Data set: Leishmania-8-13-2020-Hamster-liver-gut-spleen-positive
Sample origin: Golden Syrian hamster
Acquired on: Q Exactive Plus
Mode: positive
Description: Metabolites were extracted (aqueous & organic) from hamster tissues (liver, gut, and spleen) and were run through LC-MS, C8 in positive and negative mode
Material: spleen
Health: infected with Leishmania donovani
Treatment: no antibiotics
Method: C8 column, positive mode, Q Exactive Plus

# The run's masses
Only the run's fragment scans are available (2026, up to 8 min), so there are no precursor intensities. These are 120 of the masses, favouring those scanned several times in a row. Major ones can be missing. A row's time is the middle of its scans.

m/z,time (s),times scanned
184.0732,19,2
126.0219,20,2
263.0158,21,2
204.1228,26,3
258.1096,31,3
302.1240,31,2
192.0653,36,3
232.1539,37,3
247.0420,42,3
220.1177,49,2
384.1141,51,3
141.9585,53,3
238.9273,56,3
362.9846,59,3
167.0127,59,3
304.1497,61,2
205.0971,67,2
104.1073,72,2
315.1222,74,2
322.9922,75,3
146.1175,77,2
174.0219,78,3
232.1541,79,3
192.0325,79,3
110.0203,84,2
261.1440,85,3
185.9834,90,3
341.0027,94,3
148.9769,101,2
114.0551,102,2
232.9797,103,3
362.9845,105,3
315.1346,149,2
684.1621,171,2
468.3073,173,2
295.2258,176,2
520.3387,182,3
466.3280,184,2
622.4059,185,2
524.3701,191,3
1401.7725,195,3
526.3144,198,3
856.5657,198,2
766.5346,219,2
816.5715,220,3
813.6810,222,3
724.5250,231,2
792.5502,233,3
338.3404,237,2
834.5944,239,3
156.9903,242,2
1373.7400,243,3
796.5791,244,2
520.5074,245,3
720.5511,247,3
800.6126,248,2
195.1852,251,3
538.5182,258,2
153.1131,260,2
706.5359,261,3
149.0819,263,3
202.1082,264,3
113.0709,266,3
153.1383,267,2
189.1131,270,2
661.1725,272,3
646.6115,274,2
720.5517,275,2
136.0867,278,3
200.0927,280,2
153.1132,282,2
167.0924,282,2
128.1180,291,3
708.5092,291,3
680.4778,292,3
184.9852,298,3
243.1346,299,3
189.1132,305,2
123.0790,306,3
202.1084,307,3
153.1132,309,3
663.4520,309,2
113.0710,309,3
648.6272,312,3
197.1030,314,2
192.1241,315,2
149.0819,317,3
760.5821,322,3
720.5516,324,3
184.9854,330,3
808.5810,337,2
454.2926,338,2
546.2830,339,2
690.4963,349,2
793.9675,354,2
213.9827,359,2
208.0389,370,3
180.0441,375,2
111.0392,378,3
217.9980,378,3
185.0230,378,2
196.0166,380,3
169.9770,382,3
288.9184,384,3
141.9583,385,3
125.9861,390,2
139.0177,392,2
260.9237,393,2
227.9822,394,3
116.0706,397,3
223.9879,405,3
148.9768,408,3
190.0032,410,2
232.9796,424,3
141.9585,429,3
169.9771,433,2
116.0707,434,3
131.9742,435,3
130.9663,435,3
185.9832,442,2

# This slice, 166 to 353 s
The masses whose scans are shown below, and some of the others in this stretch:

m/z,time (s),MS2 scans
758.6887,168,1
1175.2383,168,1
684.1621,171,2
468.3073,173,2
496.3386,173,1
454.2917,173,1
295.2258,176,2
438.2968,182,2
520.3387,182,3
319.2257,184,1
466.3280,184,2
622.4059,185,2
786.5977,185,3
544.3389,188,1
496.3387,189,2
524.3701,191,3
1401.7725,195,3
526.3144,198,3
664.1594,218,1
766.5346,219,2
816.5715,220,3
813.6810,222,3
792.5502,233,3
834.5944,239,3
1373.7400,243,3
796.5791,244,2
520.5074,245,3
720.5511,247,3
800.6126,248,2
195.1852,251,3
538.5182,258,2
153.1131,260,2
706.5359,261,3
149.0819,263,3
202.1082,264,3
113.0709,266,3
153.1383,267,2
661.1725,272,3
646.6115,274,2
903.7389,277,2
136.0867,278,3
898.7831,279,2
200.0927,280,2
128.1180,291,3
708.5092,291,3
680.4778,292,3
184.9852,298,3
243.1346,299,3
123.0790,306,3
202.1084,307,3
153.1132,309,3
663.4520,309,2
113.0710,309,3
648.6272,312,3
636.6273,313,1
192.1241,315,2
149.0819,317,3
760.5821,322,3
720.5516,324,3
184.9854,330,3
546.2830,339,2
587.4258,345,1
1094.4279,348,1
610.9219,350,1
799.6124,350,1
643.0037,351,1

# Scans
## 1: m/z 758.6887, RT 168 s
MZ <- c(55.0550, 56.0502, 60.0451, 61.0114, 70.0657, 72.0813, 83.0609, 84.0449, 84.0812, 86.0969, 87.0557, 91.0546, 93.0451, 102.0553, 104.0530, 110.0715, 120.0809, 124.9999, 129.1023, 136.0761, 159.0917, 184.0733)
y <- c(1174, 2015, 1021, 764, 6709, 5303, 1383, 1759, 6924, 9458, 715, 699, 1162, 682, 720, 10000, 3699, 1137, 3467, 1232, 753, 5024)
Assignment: Low-mass fragments fit 110.0715 C5H8N3+, 86.0969 C5H12N+, 84.0812 C5H10N+, 72.0813 C4H10N+, 70.0657 C4H8N+. Often a marker: 110.0715 (histidine immonium), 84.0812 (lysine or pipecolate immonium), 70.0657 (proline immonium); isomers are possible.

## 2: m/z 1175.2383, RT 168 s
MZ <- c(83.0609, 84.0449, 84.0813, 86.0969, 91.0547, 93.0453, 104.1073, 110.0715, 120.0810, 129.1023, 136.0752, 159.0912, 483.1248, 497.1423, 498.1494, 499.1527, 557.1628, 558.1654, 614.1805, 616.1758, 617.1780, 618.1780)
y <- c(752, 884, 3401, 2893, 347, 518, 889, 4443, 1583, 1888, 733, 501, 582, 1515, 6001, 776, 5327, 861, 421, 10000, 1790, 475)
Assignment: Low-mass fragments fit 120.0810 C8H10N+, 110.0715 C5H8N3+, 104.1073 C5H14NO+, 86.0969 C5H12N+, 84.0813 C5H10N+. Often a marker: 120.0810 (phenylalanine immonium), 110.0715 (histidine immonium), 84.0813 (lysine or pipecolate immonium); isomers are possible.

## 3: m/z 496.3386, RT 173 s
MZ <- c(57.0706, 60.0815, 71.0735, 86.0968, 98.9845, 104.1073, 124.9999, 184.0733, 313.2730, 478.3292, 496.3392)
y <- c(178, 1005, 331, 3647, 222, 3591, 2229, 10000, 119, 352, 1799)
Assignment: lysophosphatidylcholine; LPC 16:0; C24H50NO7P; [M+H]+.

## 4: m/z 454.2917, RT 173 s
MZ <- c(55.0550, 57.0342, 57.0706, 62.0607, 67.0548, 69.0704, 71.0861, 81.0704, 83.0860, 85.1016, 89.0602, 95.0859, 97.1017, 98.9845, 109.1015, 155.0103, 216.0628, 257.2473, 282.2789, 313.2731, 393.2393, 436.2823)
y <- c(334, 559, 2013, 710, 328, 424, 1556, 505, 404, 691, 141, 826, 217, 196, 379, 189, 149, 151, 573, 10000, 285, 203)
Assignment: Lipid: LPE 16:0 (C21H44NO7P, [M+H]+).

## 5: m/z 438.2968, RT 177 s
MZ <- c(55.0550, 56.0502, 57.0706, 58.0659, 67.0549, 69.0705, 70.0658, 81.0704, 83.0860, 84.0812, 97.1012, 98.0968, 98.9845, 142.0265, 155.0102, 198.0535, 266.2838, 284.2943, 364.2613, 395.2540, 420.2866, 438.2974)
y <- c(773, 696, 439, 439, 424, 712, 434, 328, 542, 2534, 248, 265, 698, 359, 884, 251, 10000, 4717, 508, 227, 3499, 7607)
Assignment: C21H44NO6P, seen as [M+H]+: LPE O-16:1. The chain is known only by its carbons and double bonds.

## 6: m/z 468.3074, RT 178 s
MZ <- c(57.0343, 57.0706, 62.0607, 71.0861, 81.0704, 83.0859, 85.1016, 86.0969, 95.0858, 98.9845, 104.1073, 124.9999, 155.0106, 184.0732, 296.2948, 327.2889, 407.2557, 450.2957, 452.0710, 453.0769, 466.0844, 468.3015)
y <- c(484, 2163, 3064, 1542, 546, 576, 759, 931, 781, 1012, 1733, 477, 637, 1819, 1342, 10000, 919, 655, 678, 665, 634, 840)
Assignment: The ion is C22H47NO7P+.

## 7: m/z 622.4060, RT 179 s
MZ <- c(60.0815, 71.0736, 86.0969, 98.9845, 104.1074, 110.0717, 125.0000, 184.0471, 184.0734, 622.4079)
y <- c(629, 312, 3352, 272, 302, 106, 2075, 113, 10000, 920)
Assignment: C31H61NO9P+; most likely C31H61NO9P as [M]+. No structure assigned.

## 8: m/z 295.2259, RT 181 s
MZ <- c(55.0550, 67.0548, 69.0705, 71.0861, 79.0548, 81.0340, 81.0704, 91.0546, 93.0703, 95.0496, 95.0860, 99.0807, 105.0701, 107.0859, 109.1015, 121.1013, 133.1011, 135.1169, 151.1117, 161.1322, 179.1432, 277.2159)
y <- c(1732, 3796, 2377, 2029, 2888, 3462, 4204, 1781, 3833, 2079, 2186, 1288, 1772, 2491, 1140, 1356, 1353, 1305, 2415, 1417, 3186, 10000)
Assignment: The ion is C18H31O3+.

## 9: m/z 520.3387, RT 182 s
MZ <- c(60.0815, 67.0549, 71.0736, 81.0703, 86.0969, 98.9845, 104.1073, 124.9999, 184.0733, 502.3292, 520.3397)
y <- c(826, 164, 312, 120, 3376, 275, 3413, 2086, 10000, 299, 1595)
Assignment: Fragments are those of a lysophosphatidylcholine. Mass fits LPC 18:2, C26H50NO7P, as [M+H]+.

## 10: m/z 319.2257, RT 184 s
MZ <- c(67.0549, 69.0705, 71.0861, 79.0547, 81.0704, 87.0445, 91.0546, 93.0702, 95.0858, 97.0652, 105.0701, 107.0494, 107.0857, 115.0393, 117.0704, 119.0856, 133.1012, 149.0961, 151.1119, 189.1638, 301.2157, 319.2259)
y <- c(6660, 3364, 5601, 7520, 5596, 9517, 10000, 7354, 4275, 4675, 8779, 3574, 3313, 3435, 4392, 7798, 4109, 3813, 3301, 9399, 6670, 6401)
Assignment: The ion is C20H31O3+.

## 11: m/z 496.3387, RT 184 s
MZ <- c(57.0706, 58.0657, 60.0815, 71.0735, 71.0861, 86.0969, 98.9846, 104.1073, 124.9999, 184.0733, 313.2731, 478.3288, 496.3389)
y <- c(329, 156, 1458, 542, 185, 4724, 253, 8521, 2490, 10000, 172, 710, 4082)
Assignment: [M+H]+ of LPC 16:0, C24H50NO7P (rule-based lipid annotation).

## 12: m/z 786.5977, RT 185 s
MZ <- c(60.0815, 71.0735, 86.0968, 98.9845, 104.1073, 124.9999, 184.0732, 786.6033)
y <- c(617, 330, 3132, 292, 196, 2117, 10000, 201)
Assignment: Lipid: PC 36:2 (C44H84NO8P, [M+H]+). Only the total of carbons and double bonds is known.

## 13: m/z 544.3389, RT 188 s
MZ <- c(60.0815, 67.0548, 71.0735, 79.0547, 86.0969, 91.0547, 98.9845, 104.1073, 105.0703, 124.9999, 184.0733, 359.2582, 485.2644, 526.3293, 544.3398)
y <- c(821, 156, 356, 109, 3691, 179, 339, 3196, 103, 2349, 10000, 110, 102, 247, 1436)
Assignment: Lipid: LPC 20:4 (C28H50NO7P, [M+H]+).

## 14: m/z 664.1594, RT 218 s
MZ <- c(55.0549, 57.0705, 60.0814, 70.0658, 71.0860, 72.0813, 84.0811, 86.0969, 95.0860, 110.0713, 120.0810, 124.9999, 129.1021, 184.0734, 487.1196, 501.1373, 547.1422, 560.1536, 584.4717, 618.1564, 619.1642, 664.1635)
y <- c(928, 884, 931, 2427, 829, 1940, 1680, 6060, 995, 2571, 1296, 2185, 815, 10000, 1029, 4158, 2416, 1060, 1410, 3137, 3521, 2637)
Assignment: Formula candidates: C28H30N3O16+, score 0.38. Mass differences fit CH2O2 to 618.1564. Low-mass fragments fit 110.0713 C5H8N3+, 86.0969 C5H12N+, 84.0811 C5H10N+, 72.0813 C4H10N+, 70.0658 C4H8N+. Often a marker: 110.0713 (histidine immonium), 84.0811 (lysine or pipecolate immonium), 70.0658 (proline immonium); isomers are possible.

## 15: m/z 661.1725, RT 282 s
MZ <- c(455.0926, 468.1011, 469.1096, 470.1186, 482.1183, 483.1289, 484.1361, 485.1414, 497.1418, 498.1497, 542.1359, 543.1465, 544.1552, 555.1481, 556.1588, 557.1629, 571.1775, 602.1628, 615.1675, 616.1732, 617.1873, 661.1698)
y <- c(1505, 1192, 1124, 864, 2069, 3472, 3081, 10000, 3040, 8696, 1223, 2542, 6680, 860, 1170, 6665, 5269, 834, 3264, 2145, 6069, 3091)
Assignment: Formula candidates: C26H33N2O18+, score 0.40. Mass differences fit CO2 to 617.1873, C6H8O6 to 485.1414.

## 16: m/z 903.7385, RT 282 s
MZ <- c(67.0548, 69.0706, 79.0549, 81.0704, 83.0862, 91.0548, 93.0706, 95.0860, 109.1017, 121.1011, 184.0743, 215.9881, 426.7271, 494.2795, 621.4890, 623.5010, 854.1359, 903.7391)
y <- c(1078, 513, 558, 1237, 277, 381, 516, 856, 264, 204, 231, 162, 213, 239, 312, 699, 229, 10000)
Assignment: C57H100NaO6+; most likely C57H100O6 as [M+Na]+. No structure assigned. Likely class: Glycerolipids.

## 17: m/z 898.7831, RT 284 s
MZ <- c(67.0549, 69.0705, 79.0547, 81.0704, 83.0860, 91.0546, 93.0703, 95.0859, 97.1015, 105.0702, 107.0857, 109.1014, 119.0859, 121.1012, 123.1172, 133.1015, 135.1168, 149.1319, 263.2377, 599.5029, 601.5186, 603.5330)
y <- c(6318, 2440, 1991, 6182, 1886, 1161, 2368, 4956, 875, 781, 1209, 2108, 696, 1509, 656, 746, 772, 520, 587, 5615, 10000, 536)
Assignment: Elutes with scan 16, and together they fit one molecule, C57H100O6, as [M+Na]+ there and [M+NH4]+ here. [M+NH4]+ of TG 54:5, C57H100O6 (rule-based lipid annotation).

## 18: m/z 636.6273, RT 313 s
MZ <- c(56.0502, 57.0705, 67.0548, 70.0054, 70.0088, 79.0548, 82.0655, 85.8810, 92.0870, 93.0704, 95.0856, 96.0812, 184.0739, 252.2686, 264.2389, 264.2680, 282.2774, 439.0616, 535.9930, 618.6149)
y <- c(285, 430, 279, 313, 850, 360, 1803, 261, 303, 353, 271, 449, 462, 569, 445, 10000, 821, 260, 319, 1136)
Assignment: A weak lead: Cer 41:1;O2, C41H81NO3, [M+H]+.

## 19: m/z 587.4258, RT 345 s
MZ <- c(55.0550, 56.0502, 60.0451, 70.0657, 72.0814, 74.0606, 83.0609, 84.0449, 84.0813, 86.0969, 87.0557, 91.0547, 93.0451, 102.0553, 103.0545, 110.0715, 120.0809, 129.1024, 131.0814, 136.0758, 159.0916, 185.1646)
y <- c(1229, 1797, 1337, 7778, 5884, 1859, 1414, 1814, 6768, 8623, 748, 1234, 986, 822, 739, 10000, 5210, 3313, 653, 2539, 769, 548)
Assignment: Low-mass fragments fit 110.0715 C5H8N3+, 86.0969 C5H12N+, 84.0813 C5H10N+, 72.0814 C4H10N+, 70.0657 C4H8N+. Often a marker: 110.0715 (histidine immonium), 86.0969 (leucine or isoleucine immonium), 84.0813 (lysine or pipecolate immonium); isomers are possible.

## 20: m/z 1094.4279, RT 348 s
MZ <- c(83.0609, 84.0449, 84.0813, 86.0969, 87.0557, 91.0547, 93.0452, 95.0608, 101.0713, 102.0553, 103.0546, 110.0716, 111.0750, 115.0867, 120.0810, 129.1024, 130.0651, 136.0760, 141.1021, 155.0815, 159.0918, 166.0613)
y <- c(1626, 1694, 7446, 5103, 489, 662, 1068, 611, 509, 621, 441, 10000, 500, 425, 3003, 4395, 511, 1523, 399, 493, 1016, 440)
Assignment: Low-mass fragments fit 120.0810 C8H10N+, 110.0716 C5H8N3+, 86.0969 C5H12N+, 84.0813 C5H10N+, 84.0449 C4H6NO+. Often a marker: 120.0810 (phenylalanine immonium), 110.0716 (histidine immonium), 84.0813 (lysine or pipecolate immonium); isomers are possible.

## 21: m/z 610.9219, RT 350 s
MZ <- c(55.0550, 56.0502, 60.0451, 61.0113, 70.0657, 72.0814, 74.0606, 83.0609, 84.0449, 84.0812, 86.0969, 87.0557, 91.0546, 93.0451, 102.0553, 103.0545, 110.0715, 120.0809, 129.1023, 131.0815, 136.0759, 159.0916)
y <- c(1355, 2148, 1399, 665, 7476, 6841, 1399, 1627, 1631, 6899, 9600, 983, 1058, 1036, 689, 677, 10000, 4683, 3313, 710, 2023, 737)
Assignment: Low-mass fragments fit 110.0715 C5H8N3+, 86.0969 C5H12N+, 84.0812 C5H10N+, 72.0814 C4H10N+, 70.0657 C4H8N+. Often a marker: 110.0715 (histidine immonium), 86.0969 (leucine or isoleucine immonium), 84.0812 (lysine or pipecolate immonium); isomers are possible.

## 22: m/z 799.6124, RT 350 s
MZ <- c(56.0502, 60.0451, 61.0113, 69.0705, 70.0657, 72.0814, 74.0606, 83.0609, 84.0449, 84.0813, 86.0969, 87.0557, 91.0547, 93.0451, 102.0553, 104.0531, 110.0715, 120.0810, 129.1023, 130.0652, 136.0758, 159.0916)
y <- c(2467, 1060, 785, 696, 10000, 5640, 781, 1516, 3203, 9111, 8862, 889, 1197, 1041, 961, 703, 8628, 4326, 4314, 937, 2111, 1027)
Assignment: Low-mass fragments fit 110.0715 C5H8N3+, 86.0969 C5H12N+, 84.0813 C5H10N+, 72.0814 C4H10N+, 70.0657 C4H8N+. Often a marker: 110.0715 (histidine immonium), 84.0813 (lysine or pipecolate immonium), 70.0657 (proline immonium); isomers are possible.

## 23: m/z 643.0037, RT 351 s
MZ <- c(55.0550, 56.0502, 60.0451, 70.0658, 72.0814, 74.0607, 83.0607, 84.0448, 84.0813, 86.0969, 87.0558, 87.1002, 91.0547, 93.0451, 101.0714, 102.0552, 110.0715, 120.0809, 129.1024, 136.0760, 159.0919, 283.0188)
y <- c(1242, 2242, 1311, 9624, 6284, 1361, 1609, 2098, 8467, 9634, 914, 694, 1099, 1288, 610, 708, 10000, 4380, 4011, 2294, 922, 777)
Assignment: Low-mass fragments fit 110.0715 C5H8N3+, 86.0969 C5H12N+, 84.0813 C5H10N+, 72.0814 C4H10N+, 70.0658 C4H8N+. Often a marker: 110.0715 (histidine immonium), 84.0813 (lysine or pipecolate immonium), 70.0658 (proline immonium); isomers are possible.

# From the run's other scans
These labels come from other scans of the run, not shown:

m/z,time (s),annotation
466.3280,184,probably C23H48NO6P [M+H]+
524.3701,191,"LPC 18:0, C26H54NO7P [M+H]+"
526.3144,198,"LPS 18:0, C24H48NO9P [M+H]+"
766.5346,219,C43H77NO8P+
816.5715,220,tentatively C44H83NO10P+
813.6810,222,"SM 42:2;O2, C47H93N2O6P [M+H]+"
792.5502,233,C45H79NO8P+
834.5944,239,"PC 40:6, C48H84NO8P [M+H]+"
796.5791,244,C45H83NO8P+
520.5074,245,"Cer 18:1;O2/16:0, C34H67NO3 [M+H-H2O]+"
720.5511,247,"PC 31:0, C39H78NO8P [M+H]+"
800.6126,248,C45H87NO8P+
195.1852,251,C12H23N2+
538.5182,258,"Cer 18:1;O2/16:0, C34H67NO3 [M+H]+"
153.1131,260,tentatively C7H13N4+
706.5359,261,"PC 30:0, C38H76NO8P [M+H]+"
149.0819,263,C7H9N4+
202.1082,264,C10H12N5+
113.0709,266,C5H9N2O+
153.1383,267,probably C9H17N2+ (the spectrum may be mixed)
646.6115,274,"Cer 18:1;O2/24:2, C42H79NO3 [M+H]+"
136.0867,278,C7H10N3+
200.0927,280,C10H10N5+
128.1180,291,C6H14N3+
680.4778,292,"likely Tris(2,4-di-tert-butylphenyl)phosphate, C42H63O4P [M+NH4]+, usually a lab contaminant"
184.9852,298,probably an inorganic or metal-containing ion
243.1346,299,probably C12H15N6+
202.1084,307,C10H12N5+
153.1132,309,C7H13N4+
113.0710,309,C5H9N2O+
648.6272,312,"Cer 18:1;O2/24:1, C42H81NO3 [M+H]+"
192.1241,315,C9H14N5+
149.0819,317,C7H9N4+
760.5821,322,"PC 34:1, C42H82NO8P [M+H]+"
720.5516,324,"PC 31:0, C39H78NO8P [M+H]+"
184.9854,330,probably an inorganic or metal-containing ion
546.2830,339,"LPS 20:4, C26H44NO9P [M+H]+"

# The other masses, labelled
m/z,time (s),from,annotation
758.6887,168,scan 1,unlabelled
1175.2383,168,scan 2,unlabelled
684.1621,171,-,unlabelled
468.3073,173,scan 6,C22H47NO7P+
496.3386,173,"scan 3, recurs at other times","LPC 16:0, C24H50NO7P [M+H]+ (perhaps background, or a peak's tail)"
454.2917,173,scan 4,"LPE 16:0, C21H44NO7P [M+H]+"
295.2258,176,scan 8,C18H31O3+
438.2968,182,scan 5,"putatively LPE O-16:1, C21H44NO6P [M+H]+"
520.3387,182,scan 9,"LPC 18:2, C26H50NO7P [M+H]+"
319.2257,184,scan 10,C20H31O3+
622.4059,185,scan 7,probably C31H61NO9P [M]+
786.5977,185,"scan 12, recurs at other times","PC 36:2, C44H84NO8P [M+H]+ (perhaps background, or a peak's tail)"
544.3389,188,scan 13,"LPC 20:4, C28H50NO7P [M+H]+"
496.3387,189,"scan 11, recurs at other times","LPC 16:0, C24H50NO7P [M+H]+ (perhaps background, or a peak's tail)"
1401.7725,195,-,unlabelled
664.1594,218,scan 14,unlabelled
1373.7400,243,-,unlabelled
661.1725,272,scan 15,unlabelled
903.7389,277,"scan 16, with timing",probably [M+Na]+ of the molecule that gives 898.7831 (TG 54:5)
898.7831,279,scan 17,"TG 54:5, C57H100O6 [M+NH4]+"
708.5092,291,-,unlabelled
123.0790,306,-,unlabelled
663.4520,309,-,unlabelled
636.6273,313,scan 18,"tentatively Cer 41:1;O2, C41H81NO3 [M+H]+"
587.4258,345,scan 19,unlabelled
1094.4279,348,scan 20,unlabelled
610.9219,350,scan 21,unlabelled
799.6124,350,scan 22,unlabelled
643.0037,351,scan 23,unlabelled

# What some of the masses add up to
- At 279 s, 2 masses probably come from one molecule, TG 54:5 (C57H100O6): 898.7831 [M+NH4]+ and 903.7389 [M+Na]+.